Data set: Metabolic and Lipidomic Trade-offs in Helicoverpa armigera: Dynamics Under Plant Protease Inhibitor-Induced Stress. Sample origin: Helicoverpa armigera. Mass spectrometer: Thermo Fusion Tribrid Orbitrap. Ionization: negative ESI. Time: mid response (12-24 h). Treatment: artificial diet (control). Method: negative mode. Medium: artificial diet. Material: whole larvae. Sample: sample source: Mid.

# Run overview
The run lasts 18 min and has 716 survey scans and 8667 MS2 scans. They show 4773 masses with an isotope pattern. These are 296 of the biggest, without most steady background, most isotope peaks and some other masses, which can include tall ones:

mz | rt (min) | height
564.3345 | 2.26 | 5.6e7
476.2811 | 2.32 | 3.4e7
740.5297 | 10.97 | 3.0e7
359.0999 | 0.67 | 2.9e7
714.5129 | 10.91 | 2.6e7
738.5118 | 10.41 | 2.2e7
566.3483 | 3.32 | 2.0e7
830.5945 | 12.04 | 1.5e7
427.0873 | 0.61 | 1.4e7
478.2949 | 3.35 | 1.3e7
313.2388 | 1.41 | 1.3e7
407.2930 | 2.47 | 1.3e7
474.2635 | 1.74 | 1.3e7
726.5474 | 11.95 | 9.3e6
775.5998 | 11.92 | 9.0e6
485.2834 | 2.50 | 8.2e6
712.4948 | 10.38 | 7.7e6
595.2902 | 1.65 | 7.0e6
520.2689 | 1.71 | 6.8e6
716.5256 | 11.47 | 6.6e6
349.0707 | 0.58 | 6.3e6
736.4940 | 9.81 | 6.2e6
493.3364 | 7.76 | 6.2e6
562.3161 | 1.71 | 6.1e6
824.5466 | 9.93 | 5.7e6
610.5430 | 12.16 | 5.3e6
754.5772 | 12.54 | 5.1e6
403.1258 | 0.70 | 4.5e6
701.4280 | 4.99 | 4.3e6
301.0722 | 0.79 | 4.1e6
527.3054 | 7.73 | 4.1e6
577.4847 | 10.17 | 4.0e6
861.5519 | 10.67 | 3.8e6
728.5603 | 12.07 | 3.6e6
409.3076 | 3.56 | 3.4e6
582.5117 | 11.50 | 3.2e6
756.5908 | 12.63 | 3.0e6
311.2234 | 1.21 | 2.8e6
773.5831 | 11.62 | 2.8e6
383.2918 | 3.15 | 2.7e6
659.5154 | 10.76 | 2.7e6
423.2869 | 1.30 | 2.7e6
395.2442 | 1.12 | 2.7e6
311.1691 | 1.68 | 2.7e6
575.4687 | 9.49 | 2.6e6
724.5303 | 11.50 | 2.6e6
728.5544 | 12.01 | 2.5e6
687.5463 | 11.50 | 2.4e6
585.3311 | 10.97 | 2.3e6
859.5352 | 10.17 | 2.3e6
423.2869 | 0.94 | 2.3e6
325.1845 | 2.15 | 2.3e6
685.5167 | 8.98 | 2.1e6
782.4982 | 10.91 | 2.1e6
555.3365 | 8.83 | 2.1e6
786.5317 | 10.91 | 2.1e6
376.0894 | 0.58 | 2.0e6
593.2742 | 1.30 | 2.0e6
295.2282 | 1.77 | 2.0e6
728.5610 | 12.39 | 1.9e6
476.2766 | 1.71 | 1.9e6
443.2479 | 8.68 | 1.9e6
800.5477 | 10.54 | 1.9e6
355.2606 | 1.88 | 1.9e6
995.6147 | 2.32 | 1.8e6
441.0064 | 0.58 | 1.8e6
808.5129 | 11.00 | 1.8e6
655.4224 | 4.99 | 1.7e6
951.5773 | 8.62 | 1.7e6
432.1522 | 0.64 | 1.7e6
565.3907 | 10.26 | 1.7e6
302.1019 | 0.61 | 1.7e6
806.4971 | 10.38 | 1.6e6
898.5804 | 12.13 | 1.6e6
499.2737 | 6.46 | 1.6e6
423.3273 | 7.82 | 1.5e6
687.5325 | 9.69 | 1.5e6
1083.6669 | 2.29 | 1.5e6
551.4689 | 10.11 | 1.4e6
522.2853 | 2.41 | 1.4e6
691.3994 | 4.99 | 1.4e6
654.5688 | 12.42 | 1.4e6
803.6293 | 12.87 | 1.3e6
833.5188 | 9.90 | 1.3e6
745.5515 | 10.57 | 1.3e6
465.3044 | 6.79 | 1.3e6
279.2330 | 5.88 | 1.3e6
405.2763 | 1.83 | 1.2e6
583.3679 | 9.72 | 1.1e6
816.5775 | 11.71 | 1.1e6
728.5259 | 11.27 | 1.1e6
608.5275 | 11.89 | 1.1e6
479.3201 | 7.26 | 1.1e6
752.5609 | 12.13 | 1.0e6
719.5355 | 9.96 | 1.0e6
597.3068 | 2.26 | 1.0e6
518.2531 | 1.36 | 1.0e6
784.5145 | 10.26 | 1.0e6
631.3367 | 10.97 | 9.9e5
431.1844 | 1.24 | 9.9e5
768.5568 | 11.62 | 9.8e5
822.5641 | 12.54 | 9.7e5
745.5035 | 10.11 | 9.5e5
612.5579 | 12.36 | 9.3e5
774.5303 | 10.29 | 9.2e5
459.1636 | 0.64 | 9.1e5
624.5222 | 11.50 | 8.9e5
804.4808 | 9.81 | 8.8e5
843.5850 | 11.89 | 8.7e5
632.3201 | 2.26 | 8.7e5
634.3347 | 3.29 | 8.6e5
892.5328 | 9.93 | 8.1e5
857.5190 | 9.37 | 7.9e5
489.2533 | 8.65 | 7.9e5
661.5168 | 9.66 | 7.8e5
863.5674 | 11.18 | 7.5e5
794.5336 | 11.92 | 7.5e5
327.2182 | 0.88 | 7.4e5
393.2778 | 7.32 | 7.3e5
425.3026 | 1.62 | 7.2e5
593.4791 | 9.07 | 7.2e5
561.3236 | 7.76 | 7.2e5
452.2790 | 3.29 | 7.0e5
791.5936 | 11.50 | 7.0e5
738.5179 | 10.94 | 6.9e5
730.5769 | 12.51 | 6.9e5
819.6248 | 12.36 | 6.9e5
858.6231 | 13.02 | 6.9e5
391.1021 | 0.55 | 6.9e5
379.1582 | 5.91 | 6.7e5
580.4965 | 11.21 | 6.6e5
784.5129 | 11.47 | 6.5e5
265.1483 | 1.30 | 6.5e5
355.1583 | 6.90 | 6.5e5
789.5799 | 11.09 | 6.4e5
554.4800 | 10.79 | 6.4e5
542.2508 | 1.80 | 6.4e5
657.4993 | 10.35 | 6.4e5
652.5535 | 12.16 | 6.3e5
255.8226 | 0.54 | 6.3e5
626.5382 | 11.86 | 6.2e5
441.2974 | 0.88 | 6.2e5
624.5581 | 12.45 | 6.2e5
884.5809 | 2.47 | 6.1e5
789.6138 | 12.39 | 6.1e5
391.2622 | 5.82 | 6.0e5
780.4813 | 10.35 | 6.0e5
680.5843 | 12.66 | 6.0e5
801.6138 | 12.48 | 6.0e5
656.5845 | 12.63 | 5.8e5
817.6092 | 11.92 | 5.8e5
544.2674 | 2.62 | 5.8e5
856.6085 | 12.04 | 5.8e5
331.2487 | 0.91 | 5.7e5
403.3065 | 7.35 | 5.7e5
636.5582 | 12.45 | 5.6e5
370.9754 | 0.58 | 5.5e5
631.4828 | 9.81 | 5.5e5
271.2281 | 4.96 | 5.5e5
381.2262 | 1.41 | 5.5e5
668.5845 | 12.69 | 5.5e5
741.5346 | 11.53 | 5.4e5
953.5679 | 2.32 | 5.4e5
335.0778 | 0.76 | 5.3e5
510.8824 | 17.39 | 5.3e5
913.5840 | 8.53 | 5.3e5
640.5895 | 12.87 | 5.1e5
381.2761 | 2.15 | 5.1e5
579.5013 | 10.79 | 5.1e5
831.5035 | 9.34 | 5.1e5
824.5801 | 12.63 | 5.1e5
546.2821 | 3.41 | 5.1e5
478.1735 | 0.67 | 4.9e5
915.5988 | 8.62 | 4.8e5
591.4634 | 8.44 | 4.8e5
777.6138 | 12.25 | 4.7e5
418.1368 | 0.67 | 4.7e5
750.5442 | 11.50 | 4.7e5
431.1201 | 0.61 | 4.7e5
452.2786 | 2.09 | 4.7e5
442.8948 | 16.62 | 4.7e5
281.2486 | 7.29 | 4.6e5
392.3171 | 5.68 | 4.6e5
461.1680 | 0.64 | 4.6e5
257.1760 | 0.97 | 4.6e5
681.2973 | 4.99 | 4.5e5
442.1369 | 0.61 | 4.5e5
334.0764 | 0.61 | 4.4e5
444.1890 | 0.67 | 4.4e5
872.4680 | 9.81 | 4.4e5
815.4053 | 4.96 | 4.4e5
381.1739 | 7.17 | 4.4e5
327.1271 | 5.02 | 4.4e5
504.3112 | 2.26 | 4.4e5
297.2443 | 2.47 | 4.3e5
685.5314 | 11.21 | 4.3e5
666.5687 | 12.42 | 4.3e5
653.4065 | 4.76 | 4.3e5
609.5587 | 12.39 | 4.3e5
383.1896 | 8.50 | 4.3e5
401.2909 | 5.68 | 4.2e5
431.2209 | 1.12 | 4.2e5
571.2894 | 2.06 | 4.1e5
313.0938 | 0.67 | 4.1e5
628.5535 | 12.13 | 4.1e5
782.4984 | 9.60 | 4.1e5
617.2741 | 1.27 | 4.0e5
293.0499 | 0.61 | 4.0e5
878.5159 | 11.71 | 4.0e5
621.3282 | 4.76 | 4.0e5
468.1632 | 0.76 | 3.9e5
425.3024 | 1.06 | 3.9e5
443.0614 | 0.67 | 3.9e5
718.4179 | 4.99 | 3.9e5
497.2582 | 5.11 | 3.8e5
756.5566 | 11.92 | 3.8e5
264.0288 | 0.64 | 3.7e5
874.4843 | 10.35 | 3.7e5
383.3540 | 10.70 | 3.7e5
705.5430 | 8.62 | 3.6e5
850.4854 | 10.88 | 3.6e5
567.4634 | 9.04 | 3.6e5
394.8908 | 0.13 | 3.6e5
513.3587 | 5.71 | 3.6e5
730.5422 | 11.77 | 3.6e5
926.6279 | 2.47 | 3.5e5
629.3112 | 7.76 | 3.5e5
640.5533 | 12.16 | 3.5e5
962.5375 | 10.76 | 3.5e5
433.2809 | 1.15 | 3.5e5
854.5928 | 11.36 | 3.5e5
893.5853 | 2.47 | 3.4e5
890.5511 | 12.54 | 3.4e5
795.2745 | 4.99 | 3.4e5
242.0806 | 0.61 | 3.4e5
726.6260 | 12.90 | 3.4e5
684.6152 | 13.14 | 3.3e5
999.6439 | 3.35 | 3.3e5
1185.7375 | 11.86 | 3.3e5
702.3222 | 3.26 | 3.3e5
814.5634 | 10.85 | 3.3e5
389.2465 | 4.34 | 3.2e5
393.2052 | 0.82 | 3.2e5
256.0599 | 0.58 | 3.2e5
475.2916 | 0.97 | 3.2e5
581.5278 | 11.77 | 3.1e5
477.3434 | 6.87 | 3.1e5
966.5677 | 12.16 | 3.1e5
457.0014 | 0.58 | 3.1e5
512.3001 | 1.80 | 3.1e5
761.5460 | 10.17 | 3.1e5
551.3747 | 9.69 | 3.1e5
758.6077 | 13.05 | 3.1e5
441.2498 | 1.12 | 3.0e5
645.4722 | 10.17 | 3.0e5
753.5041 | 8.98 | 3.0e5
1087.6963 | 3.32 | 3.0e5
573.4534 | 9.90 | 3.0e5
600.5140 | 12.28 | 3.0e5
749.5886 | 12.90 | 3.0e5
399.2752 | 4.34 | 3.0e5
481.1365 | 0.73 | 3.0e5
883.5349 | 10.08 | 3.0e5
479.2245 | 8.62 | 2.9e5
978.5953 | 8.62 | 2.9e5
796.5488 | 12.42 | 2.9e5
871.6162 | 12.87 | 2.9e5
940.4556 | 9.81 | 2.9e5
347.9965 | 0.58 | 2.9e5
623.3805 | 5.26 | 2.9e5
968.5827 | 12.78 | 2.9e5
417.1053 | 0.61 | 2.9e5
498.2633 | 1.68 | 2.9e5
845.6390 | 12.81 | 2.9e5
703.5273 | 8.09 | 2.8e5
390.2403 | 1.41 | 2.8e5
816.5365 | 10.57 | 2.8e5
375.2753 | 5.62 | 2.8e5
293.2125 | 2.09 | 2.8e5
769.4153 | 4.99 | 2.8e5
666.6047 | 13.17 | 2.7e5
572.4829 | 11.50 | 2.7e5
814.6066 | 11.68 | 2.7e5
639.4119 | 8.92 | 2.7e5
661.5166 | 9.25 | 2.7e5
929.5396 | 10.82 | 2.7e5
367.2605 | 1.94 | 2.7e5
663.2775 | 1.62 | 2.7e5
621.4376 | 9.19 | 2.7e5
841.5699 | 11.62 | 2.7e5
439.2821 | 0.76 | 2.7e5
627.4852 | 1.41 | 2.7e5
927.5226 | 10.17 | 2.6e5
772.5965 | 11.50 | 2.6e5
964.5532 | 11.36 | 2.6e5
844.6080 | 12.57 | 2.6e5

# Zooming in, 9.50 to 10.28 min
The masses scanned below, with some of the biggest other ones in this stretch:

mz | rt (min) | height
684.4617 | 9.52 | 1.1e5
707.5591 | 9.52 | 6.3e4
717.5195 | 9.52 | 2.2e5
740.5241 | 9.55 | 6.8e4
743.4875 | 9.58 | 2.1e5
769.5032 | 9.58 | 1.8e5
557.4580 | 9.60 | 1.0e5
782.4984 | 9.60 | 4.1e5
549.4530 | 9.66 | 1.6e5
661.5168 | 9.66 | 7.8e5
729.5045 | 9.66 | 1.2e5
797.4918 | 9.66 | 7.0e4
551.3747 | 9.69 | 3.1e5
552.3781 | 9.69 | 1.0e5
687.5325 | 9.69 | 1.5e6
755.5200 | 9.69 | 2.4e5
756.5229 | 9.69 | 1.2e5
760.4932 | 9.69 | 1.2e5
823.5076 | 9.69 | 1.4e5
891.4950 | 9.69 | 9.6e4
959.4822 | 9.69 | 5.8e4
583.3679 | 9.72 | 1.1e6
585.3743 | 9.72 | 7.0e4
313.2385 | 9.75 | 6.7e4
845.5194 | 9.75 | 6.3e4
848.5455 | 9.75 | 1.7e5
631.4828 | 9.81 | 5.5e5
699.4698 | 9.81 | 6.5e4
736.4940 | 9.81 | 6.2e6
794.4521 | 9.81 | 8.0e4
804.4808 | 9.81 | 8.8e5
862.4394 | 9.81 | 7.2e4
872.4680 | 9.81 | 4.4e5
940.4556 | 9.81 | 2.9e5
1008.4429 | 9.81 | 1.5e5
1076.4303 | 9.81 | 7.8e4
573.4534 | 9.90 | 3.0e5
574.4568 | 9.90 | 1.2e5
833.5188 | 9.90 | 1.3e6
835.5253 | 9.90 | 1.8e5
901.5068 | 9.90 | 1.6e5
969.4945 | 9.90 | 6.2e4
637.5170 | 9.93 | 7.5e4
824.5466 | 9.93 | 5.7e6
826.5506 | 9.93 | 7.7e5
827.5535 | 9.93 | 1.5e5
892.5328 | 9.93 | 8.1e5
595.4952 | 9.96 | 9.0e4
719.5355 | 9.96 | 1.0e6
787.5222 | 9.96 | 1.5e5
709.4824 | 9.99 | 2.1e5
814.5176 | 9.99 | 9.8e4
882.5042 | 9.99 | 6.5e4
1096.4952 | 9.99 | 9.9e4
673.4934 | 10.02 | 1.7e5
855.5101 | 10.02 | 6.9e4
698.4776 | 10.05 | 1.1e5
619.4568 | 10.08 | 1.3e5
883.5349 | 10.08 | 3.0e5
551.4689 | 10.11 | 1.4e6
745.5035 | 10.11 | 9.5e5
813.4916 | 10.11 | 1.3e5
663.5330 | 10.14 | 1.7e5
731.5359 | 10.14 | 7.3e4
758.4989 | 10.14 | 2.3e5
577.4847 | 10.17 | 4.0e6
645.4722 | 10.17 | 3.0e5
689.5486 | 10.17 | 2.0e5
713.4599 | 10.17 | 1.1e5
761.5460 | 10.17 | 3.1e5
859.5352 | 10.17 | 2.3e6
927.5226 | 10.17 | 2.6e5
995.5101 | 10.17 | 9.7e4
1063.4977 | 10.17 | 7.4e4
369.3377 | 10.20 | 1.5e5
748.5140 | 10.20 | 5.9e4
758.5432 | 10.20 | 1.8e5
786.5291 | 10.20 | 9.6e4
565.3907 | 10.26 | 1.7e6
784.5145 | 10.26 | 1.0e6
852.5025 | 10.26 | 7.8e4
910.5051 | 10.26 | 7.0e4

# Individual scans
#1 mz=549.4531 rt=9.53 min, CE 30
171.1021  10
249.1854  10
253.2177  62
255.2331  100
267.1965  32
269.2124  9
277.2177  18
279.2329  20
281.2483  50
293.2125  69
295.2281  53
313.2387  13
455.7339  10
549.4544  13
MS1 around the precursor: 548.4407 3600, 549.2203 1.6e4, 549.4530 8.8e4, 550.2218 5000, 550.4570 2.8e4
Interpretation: Ion C34H61O5-, likely [M-H]- of C34H62O5; structure open. (p = 0.89).
Fragment ions: 171.1021 C9H15O3-; 249.1854 C16H25O2-; 253.2177 C16H29O2-; 255.2331 C16H31O2-; 267.1965 C16H27O3-; 269.2124 C16H29O3-; 277.2177 C18H29O2-; 279.2329 C18H31O2-; 281.2483 C18H33O2-; 293.2125 C18H29O3-; 295.2281 C18H31O3-; 313.2387 C18H33O4-; 549.4544 precursor

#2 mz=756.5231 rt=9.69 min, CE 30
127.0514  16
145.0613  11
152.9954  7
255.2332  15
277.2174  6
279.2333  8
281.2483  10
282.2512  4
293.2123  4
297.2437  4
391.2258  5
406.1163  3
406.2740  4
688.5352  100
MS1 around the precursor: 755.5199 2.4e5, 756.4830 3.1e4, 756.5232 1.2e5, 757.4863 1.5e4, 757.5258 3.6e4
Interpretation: Best ion formula, uncertain: C41H75NO9P-.

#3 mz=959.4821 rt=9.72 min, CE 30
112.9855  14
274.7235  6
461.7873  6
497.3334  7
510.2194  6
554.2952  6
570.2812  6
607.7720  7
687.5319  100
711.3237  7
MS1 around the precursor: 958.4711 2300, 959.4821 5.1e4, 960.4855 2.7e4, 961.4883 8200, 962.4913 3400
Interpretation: Likely DLCL 36:4, CCCCCC=CC=CCCCCCCCCC(=O)OCC(O)COP(=O)(O)OCC(O)COP(=O)(O)OCC(O)COC(=O)CCCCCCCCC=CC=CCCCCC or a close isomer (C45H82O15P2, [M+Cl]-). (p = 0.86). Likely class: Glycerophospholipids. Another ion of the same compound would help confirm this.
Fragment ions: 711.3237 C33H58ClO10P2-

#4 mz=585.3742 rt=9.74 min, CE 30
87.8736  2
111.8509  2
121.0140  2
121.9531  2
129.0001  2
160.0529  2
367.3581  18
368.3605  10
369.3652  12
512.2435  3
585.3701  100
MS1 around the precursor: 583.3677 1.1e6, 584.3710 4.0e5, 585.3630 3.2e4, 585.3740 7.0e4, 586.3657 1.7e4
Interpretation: Best ion formula, uncertain: C32H55O7S-. What was isolated is the M+2 isotope of that ion.

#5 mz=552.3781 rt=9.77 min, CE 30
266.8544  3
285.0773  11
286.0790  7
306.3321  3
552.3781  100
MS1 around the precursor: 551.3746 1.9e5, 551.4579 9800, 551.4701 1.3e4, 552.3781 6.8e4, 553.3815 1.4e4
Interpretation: Ion formula C35H51O5-; adduct and structure open. What was isolated is the M+1 isotope of that ion.

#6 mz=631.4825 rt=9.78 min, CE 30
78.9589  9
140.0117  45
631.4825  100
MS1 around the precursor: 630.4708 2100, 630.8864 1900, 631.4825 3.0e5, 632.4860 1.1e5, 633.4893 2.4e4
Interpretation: Ion C34H68N2O6P-, likely [M-H]- of C34H69N2O6P; structure open. (p = 0.88). Likely class: Organic phosphoric acids and derivatives.
Fragment ions: 78.9589 O3P-; 140.0117 C2H7NO4P-; 631.4825 precursor

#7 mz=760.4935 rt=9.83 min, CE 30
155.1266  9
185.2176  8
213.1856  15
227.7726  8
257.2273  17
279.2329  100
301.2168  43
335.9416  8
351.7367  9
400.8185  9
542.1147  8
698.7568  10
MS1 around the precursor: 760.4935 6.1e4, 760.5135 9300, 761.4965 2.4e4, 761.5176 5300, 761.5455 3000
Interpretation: Lipid PE 38:7 (C43H72NO8P, [M-H]-); chains and positions are not fixed. (p = 0.92).
Fragment ions: 213.1856 C13H25O2-; 257.2273 C19H29-; 279.2329 C18H31O2-; 301.2168 C20H29O2-

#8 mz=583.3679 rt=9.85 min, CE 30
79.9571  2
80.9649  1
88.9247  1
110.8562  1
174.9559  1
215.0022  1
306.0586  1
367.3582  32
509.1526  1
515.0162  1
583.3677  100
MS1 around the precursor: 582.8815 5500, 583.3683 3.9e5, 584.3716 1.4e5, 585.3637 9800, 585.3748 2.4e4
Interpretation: Ion C32H55O7S-, likely [M-H]- of C32H56O7S; structure open. (p = 0.91).
Fragment ions: 367.3582 C24H47O2-; 583.3677 precursor
Structure candidates for C32H56O7S [M-H]-, most likely first: CCCCCCCCCCCCCCCCCCCCCCCC(=O)OCCc1ccc(O)c(OS(=O)(=O)O)c1 (in silico), p=0.11; CCCCCCCCCCCCCCCCCCCCCCCC(=O)OCCc1ccc(OS(=O)(=O)O)c(O)c1 (in silico), p=0.03; not listed, p=0.86

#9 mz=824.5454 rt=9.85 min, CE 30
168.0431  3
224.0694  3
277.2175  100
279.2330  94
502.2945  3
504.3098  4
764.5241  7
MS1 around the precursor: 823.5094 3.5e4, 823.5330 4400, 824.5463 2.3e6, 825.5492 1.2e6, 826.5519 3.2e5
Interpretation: PC 18:2_18:3, C44H78NO8P, [M+HCOO]-; phosphatidylcholine by its class-specific fragments.
Fragment ions: 277.2175 C18H29O2-; 279.2330 C18H31O2-; 764.5241 C43H75NO8P- (C2H4O2 lost)

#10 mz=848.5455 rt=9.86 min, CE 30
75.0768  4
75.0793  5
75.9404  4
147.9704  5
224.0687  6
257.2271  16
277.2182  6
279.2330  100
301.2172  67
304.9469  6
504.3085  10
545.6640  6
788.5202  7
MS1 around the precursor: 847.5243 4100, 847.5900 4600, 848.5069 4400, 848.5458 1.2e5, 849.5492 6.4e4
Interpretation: [M+HCOO]- of PC 18:2_20:5, C46H78NO8P (rule-based lipid annotation). Chain lengths come from the fragments; sn-positions and double-bond positions are open.
Fragment ions: 224.0687 C7H15NO5P-; 257.2271 C19H29-; 277.2182 C18H29O2-; 279.2330 C18H31O2-; 301.2172 C20H29O2-; 504.3085 C25H47NO7P-; 788.5202 C45H75NO8P- (C2H4O2 lost)

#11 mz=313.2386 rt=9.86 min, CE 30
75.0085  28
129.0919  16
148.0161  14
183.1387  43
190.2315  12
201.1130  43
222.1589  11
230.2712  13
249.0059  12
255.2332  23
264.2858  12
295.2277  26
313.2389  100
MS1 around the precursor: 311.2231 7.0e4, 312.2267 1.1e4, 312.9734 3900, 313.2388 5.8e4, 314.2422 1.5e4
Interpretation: Ion formula C18H33O4-; adduct and structure open. (p = 1.00). Likely class: Fatty Acyls. Possibly formed in the source.
Fragment ions: 75.0085 C2H3O3-; 129.0919 C7H13O2-; 183.1387 C11H19O2-; 201.1130 C10H17O4-; 255.2332 C16H31O2- (C2H2O2 lost); 295.2277 C18H31O3- (H2O lost); 313.2389 precursor

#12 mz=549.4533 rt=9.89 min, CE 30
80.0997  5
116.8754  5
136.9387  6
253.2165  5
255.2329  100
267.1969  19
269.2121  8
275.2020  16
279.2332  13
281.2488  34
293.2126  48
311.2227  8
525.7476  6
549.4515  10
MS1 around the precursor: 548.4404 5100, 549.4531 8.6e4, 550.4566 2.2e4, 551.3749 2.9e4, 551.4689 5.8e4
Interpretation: Ion formula C34H61O5-; adduct and structure open. (p = 0.97). Likely class: Fatty Acyls.
Fragment ions: 253.2165 C16H29O2-; 255.2329 C16H31O2-; 267.1969 C16H27O3-; 269.2121 C16H29O3-; 275.2020 C18H27O2-; 279.2332 C18H31O2-; 281.2488 C18H33O2-; 293.2126 C18H29O3-; 311.2227 C18H31O4-; 549.4515 precursor

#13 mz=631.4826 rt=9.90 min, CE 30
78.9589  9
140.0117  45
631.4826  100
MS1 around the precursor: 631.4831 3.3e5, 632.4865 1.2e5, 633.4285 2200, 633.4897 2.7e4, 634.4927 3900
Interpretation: Lipid PE-Cer 32:1;O2 (C34H69N2O6P, [M-H]-); chains and positions are not fixed. (p = 0.93).
Fragment ions: 78.9589 O3P-; 140.0117 C2H7NO4P-; 631.4826 precursor

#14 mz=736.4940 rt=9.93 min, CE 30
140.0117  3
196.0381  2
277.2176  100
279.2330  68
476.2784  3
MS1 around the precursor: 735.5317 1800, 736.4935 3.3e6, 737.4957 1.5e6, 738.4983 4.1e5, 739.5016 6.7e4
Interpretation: The fragments point to phosphatidylethanolamine: PE 18:2_18:3, C41H72NO8P, [M-H]-.
Fragment ions: 277.2176 C18H29O2-; 279.2330 C18H31O2-

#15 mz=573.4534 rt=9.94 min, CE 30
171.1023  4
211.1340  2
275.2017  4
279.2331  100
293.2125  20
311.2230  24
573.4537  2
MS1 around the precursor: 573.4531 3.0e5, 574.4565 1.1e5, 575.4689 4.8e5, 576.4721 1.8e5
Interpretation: Ion C36H61O5-, likely [M-H]- of C36H62O5; structure open. (p = 0.96). Likely class: Fatty Acyls.
Fragment ions: 279.2331 C18H31O2-; 293.2125 C18H29O3-; 311.2230 C18H31O4-; 573.4537 precursor
Structure candidates for C36H62O5 [M-H]-, most likely first: CCCCCC=CCC=CCCCCCCCC(=O)OC(C=CC1OC1CCCCCCCC(=O)O)CCCCC (in silico), p=0.07; CCC=CCC=CCC(O)CCCCCCCCC(=O)OC(CC=CCC=CCC)CCCCCCCCC(=O)O, p=0.04; CCCCCC=CCC=CCCCCCCCC(=O)OC(CCCCCCCC(=O)O)C1OC1C=CCCCCC (in silico), p=0.03; not listed, p=0.86

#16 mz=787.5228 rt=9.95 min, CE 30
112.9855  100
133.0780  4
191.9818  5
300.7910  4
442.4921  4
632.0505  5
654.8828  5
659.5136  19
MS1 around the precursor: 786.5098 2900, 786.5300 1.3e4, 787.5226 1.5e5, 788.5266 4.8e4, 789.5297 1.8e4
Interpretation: Ion formula C39H77N2NaO10P-; adduct and structure open. Another ion of the same compound would help confirm this. (p = 0.96).
Fragment ions: 112.9855 C2H2NaO4-

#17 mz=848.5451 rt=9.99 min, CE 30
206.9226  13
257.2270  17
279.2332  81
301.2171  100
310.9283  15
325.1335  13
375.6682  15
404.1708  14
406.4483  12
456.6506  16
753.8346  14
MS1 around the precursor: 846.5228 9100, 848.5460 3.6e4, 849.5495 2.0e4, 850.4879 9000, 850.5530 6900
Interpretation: Ion C47H79NO10P-, likely [M+HCOO]- of C46H78NO8P; structure open. (p = 0.94). Likely class: Glycerophospholipids.
Fragment ions: 257.2270 C19H29-; 279.2332 C18H31O2-; 301.2171 C20H29O2-; 325.1335 C19H19NO4-•

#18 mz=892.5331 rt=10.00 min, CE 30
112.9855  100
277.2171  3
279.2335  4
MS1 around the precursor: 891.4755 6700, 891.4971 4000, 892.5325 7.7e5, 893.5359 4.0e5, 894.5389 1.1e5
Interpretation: Appears at about the same time as scan 9, and the two masses fit one molecule, C44H78NO8P, as [M+HCOO]- there and [M+HCOO+HCOONa]- here. The ion is then C46H80NNaO12P-.
Fragment ions: 112.9855 C2H2NaO4-; 279.2335 C18H31O2-

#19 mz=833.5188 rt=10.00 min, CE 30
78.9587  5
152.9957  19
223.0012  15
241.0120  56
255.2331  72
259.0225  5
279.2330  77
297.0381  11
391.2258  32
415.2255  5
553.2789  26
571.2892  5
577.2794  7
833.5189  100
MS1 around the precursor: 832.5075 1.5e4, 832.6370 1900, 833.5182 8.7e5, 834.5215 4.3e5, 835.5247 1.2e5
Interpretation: Fragments are those of a phosphatidylinositol. Mass fits PI 16:0_18:2, C43H79O13P, as [M-H]-. Chain lengths come from the fragments; sn-positions and double-bond positions are open.
Fragment ions: 78.9587 O3P-; 152.9957 C3H6O5P-; 223.0012 C6H8O7P-; 241.0120 C6H10O8P-; 255.2331 C16H31O2-; 259.0225 C6H12O9P-; 279.2330 C18H31O2-; 297.0381 C9H14O9P-; 415.2255 C21H36O6P-; 553.2789 C25H46O11P-; 571.2892 C25H48O12P-; 577.2794 C27H46O11P-; 833.5189 precursor

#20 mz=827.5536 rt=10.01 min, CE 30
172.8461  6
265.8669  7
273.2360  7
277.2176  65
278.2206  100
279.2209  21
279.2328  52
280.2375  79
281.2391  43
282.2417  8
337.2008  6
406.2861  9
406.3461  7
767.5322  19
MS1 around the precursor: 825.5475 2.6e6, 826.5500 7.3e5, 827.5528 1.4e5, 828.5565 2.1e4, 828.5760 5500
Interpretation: Losses from the precursor: C2H4O2 to 767.5322.

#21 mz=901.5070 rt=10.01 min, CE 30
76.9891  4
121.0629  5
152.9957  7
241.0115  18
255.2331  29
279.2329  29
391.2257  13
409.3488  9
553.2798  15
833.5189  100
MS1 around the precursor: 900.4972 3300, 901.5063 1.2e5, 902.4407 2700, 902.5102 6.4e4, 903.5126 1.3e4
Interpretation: Appears at about the same time as scan 19, and together they fit one molecule, C43H79O13P, as [M-H]- there and [M-H+HCOONa]- here. The ion is then C44H79NaO15P-.
Fragment ions: 121.0629 C6H10NaO-; 255.2331 C16H31O2-; 279.2329 C18H31O2-; 409.3488 C29H45O-; 553.2798 C25H46O11P-

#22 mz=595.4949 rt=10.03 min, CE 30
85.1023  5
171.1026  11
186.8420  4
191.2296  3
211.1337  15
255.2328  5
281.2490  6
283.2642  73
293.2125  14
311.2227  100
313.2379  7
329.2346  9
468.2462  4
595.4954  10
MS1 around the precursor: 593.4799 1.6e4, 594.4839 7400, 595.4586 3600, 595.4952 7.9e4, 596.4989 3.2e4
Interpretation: Ion formula C36H67O6-; adduct and structure open. (p = 0.99). Likely class: Fatty Acyls.
Fragment ions: 85.1023 C6H13-; 171.1026 C9H15O3-; 211.1337 C12H19O3-; 255.2328 C16H31O2-; 281.2490 C18H33O2-; 283.2642 C18H35O2-; 293.2125 C18H29O3-; 311.2227 C18H31O4-; 313.2379 C18H33O4-; 329.2346 C18H33O5-; 595.4954 precursor

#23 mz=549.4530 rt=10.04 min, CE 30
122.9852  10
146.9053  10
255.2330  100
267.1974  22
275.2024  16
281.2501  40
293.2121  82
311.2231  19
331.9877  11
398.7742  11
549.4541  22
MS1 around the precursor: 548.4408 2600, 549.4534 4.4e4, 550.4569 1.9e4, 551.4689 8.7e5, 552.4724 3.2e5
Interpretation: Ion formula C34H61O5-; adduct and structure open. (p = 1.00).
Fragment ions: 255.2330 C16H31O2-; 267.1974 C16H27O3-; 275.2024 C18H27O2-; 281.2501 C18H33O2-; 293.2121 C18H29O3-; 311.2231 C18H31O4-; 549.4541 precursor

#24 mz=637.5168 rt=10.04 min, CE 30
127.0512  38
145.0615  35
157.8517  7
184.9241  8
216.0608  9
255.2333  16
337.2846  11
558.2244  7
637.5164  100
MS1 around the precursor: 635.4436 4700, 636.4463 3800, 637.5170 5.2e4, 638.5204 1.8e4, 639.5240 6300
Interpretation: Ion C37H69N2O6-, likely [M-H]- of C37H70N2O6; structure open. (p = 0.94). Likely class: Carboxylic acids and derivatives.
Fragment ions: 127.0512 C5H7N2O2-; 145.0615 C5H9N2O3-; 255.2333 C16H31O2-; 337.2846 C20H37N2O2-; 637.5164 precursor
Structure candidates for C37H70N2O6 [M-H]-, most likely first: CCCCCCCCCCCCCCCC(=O)OCCCCCCCCCCCCCCCC(=O)NC(CCC(N)=O)C(=O)O (in silico), p=0.09; CCCCCCCCCCCCCCCC(=O)OC(CCCCCCCC)CCCCCCC(=O)NC(CCC(N)=O)C(=O)O (in silico), p=0.09; CCCCCCCCCCCCCCCC(=O)OC(CCCCCCCCCCCCC)CC(=O)NC(CCC(N)=O)C(=O)O (in silico), p=0.03; not listed, p=0.79

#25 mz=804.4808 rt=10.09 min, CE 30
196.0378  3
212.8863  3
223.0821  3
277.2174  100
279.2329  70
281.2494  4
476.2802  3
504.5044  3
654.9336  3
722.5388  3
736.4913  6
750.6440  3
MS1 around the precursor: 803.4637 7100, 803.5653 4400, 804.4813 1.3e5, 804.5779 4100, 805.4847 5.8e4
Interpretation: Comes out with scan 14, and the two masses fit one molecule, C41H72NO8P, as [M-H]- there and [M-H+HCOONa]- here. Probably PE 36:5, C41H72NO8P, as [M-H+HCOONa]-. Another ion of the same compound would help confirm this. (p = 0.79).
Fragment ions: 277.2174 C18H29O2-; 279.2329 C18H31O2-

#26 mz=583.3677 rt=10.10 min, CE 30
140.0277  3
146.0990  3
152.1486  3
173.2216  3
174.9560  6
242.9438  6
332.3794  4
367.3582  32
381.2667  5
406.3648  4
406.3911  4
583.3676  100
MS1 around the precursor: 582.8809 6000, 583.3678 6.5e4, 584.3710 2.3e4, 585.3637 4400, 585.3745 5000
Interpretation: Ion C32H55O7S-, likely [M-H]- of C32H56O7S; structure open. This scan alone may not settle the call. (p = 0.85).
Fragment ions: 367.3582 C24H47O2-; 583.3676 precursor
Structure candidates for C32H56O7S [M-H]-, most likely first: CCCCCCCCCCCCCCCCCCCCCCCC(=O)OCCc1ccc(O)c(OS(=O)(=O)O)c1 (in silico), p=0.09; CCCCCCCCCCCCCCCCCCCCCCCC(=O)OCCc1ccc(OS(=O)(=O)O)c(O)c1 (in silico), p=0.03; not listed, p=0.88

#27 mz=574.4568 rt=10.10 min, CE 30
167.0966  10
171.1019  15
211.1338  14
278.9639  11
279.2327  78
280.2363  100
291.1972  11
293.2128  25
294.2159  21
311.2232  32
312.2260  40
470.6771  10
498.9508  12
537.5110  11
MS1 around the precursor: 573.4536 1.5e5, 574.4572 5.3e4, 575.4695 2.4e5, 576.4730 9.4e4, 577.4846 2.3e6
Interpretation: Ion formula C36H61O5-; adduct and structure open. What was isolated is the M+1 isotope of that ion.

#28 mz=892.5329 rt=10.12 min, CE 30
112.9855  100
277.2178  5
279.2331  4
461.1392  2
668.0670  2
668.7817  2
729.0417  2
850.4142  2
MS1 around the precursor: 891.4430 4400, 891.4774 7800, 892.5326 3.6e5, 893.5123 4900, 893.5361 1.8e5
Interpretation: This mass peaks at the same time as that of scan 9, and the two masses fit one molecule, C44H78NO8P, as [M+HCOO]- there and [M+HCOO+HCOONa]- here. That would make the ion C46H80NNaO12P-.
Fragment ions: 112.9855 C2H2NaO4-; 277.2178 C18H29O2-

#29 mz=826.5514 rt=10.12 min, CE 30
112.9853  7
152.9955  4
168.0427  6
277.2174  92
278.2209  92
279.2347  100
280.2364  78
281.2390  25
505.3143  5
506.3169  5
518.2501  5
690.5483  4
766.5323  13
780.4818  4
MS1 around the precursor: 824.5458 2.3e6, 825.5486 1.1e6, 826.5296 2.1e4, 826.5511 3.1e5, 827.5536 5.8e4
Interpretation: Ion formula C45H79NO10P-; adduct and structure open. What was isolated is the M+2 isotope of that ion.

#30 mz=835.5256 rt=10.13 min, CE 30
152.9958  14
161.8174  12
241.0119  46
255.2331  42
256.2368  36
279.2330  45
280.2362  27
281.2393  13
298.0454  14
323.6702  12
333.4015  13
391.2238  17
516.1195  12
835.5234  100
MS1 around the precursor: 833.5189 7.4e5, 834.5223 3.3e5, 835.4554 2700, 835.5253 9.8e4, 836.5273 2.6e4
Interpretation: Lipid PI 34:2 (C43H79O13P, [M-H]-); chains and positions are not fixed. What was isolated is the M+2 isotope of that ion. (p = 0.93)

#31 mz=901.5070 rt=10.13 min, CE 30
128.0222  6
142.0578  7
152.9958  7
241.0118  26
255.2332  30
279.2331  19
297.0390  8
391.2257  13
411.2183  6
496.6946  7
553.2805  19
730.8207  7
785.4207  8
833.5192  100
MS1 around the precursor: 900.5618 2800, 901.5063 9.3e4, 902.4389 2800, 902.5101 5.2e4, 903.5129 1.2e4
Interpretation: Appears at about the same time as scan 19, and together they fit one molecule, C43H79O13P, as [M-H]- there and [M-H+HCOONa]- here. So this ion is probably C44H79NaO15P-.
Fragment ions: 255.2332 C16H31O2-; 279.2331 C18H31O2-; 411.2183 C25H31O5-; 553.2805 C25H46O11P-; 785.4207 C38H67NaO13P-

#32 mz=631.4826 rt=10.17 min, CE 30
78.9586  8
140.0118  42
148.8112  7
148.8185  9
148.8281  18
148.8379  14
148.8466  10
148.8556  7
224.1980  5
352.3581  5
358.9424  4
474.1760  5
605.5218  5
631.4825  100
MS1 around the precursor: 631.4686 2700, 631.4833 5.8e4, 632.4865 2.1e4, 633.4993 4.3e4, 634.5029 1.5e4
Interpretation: Probably PE-Cer 32:1;O2, C34H69N2O6P, as [M-H]-.

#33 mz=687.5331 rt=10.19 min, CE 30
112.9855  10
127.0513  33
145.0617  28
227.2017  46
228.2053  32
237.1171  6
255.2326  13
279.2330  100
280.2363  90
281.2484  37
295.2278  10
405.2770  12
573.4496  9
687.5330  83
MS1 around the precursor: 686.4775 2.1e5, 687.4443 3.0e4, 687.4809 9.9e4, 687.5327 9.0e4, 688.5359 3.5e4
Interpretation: Ion C41H71N2O6-, likely [M-H]- of C41H72N2O6; structure open. (p = 0.80) The spectrum may be mixed.
Fragment ions: 127.0513 C5H7N2O2-; 145.0617 C5H9N2O3-; 227.2017 C14H27O2-; 255.2326 C16H31O2-; 279.2330 C18H31O2-; 281.2484 C18H33O2-; 295.2278 C18H31O3-; 405.2770 C23H37N2O4-; 573.4496 C36H61O5-; 687.5330 precursor
Structure candidates for C41H72N2O6 [M-H]-, most likely first: CCCCCCCCC=CCCCCCCCC(=O)OC(C)CCCC=CCC=CCCCCCCCC(=O)NC(CCC(N)=O)C(=O)O (in silico), p=0.09; CCCCCC=CCC=CC(CCCCCCC(=O)NC(CCC(N)=O)C(=O)O)OC(=O)CCCCCCCC=CCCCCCCCC (in silico), p=0.07; not listed, p=0.84

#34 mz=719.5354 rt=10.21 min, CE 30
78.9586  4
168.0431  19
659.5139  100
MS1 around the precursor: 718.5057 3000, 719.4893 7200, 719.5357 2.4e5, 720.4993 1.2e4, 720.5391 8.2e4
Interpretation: Lipid: SM 32:1;O2 (C37H75N2O6P, [M+HCOO]-).
Fragment ions: 168.0431 C4H11NO4P-; 659.5139 C36H72N2O6P- (C2H4O2 lost)

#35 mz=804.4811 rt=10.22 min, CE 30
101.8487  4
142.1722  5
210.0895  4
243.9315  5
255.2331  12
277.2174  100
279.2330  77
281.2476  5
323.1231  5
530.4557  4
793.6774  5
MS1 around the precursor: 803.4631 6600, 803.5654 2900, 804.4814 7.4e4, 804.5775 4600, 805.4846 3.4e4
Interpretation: This mass peaks at the same time as that of scan 14, and together they fit one molecule, C41H72NO8P, as [M-H]- there and [M-H+HCOONa]- here. Probably PE 36:5, C41H72NO8P, as [M-H+HCOONa]-. Another ion of the same compound would help confirm this. (p = 0.85).
Fragment ions: 255.2331 C16H31O2-; 277.2174 C18H29O2-; 279.2330 C18H31O2-; 323.1231 C11H25NaO7P-

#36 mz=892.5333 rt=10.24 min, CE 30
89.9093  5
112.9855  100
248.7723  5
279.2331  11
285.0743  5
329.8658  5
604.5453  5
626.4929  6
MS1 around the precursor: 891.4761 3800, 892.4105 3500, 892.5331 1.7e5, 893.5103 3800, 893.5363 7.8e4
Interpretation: This mass peaks at the same time as that of scan 9, and together they fit one molecule, C44H78NO8P, as [M+HCOO]- there and [M+HCOO+HCOONa]- here. So this ion is probably C46H80NNaO12P-.
Fragment ions: 112.9855 C2H2NaO4-; 279.2331 C18H31O2-

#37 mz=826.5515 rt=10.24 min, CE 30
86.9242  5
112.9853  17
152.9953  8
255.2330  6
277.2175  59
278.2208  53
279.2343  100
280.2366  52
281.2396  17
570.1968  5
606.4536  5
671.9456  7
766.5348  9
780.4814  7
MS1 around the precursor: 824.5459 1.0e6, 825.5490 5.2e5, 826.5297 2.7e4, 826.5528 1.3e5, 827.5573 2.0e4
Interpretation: Probably PC 36:5, C44H78NO8P, as [M+HCOO]-. What was isolated is the M+2 isotope of that ion. (p = 0.88)

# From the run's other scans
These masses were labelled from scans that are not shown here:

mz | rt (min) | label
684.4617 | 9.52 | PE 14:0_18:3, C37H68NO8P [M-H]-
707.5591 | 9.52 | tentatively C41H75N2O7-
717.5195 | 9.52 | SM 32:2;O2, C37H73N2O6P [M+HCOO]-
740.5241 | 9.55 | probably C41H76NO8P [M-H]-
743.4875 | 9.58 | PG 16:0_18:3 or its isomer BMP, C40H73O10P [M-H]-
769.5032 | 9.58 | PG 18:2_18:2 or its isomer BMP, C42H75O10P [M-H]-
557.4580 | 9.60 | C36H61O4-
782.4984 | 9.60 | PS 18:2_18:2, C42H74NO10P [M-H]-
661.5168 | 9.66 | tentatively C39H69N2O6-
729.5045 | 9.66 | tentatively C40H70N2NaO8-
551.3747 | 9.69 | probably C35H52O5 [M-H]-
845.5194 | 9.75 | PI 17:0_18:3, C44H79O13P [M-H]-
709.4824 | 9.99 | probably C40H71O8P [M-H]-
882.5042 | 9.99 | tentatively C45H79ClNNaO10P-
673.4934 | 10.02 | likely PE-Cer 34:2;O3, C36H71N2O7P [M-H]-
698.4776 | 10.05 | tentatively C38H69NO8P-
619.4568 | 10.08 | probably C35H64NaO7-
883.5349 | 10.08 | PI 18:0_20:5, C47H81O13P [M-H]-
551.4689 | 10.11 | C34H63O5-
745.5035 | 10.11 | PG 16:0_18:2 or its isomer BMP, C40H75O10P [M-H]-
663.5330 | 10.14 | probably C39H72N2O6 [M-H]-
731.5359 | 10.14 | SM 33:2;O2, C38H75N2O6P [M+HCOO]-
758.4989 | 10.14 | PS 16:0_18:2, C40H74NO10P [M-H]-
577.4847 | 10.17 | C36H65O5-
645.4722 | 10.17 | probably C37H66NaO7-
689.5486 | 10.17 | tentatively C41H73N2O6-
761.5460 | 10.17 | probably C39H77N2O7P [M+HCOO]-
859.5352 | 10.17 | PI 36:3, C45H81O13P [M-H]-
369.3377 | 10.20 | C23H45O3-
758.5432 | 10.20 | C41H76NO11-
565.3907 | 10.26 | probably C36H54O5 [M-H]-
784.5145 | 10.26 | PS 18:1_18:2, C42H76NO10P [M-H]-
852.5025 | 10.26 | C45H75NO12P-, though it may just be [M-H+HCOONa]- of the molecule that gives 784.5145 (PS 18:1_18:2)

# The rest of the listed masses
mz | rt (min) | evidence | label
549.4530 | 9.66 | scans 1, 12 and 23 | probably C34H62O5 [M-H]-
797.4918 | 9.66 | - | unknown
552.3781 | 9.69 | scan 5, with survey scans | probably an isotope peak of 551.3747
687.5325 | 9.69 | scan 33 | probably C41H72N2O6 [M-H]- (the spectrum may be mixed)
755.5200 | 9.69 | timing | probably [M-H+HCOONa]- of the molecule that gives 687.5325 (C41H72N2O6)
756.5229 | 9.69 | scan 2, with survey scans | probably an isotope peak of 755.5200, and not the ion that its scan alone suggests
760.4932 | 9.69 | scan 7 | PE 38:7, C43H72NO8P [M-H]-
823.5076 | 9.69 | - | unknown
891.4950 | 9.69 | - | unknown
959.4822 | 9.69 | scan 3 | likely DLCL 36:4 or an isomer, C45H82O15P2 [M+Cl]-
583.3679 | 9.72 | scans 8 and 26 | probably C32H56O7S [M-H]-
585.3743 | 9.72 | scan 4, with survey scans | probably an isotope peak of 583.3679
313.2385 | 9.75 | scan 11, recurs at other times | C18H33O4- (perhaps background, or a peak's tail)
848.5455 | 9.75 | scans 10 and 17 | PC 18:2_20:5, C46H78NO8P [M+HCOO]-
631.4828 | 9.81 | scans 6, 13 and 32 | PE-Cer 32:1;O2, C34H69N2O6P [M-H]-
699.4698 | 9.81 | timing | probably [M-H+HCOONa]- of the molecule that gives 631.4828 (PE-Cer 32:1;O2)
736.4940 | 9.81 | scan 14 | PE 18:2_18:3, C41H72NO8P [M-H]-
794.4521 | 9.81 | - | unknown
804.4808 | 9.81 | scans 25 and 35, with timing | probably [M-H+HCOONa]- of the molecule that gives 736.4940 (PE 18:2_18:3)
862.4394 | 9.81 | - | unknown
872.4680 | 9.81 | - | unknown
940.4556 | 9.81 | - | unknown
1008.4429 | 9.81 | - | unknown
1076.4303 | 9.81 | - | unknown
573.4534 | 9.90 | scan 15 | probably C36H62O5 [M-H]-
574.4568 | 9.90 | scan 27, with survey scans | probably an isotope peak of 573.4534
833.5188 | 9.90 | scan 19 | PI 16:0_18:2, C43H79O13P [M-H]-
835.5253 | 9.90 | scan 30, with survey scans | probably an isotope peak of 833.5188
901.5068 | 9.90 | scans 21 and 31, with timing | probably [M-H+HCOONa]- of the molecule that gives 833.5188 (PI 16:0_18:2)
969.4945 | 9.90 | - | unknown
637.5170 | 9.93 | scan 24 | probably C37H70N2O6 [M-H]-
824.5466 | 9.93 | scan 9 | PC 18:2_18:3, C44H78NO8P [M+HCOO]-
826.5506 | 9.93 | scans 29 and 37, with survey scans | probably an isotope peak of 824.5466
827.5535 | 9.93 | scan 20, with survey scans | probably an isotope peak of 824.5466
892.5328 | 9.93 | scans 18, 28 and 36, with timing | probably [M+HCOO+HCOONa]- of the molecule that gives 824.5466 (PC 18:2_18:3)
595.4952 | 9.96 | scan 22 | C36H67O6-
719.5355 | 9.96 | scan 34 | SM 32:1;O2, C37H75N2O6P [M+HCOO]-
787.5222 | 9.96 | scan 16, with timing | probably [M+HCOO+HCOONa]- of the molecule that gives 719.5355 (SM 32:1;O2)
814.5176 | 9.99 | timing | probably [M+Cl]- of the molecule that gives 824.5466 (PC 18:2_18:3)
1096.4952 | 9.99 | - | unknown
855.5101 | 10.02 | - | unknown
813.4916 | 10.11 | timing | probably [M-H+HCOONa]- of the molecule that gives 745.5035 (PG 16:0_18:2 or its isomer BMP)
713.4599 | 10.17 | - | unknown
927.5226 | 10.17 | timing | probably [M-H+HCOONa]- of the molecule that gives 859.5352 (PI 36:3)
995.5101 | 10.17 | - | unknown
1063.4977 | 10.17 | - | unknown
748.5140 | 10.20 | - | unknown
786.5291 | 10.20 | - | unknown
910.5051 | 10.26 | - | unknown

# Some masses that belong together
- At 9.69 min, 2 masses probably come from one molecule, C41H72N2O6: 687.5325 [M-H]- and 755.5200 [M-H+HCOONa]-.
- At 9.81 min, 2 masses probably come from one molecule, PE 18:2_18:3 (C41H72NO8P): 736.4940 [M-H]- and 804.4808 [M-H+HCOONa]-.
- At 9.81 min, 2 masses probably come from one molecule, PE-Cer 32:1;O2 (C34H69N2O6P): 631.4828 [M-H]- and 699.4698 [M-H+HCOONa]-.
- At 9.90 min, 2 masses probably come from one molecule, PI 16:0_18:2 (C43H79O13P): 833.5188 [M-H]- and 901.5068 [M-H+HCOONa]-.
- At 9.93 min, 3 masses probably come from one molecule, PC 18:2_18:3 (C44H78NO8P): 824.5466 [M+HCOO]-, 814.5176 [M+Cl]- and 892.5328 [M+HCOO+HCOONa]-.
- At 9.96 min, 2 masses probably come from one molecule, SM 32:1;O2 (C37H75N2O6P): 719.5355 [M+HCOO]- and 787.5222 [M+HCOO+HCOONa]-.
- At 10.11 min, 2 masses probably come from one molecule, PG 16:0_18:2 or its isomer BMP (C40H75O10P): 745.5035 [M-H]- and 813.4916 [M-H+HCOONa]-.
- At 10.17 min, 2 masses probably come from one molecule, PI 36:3 (C45H81O13P): 859.5352 [M-H]- and 927.5226 [M-H+HCOONa]-.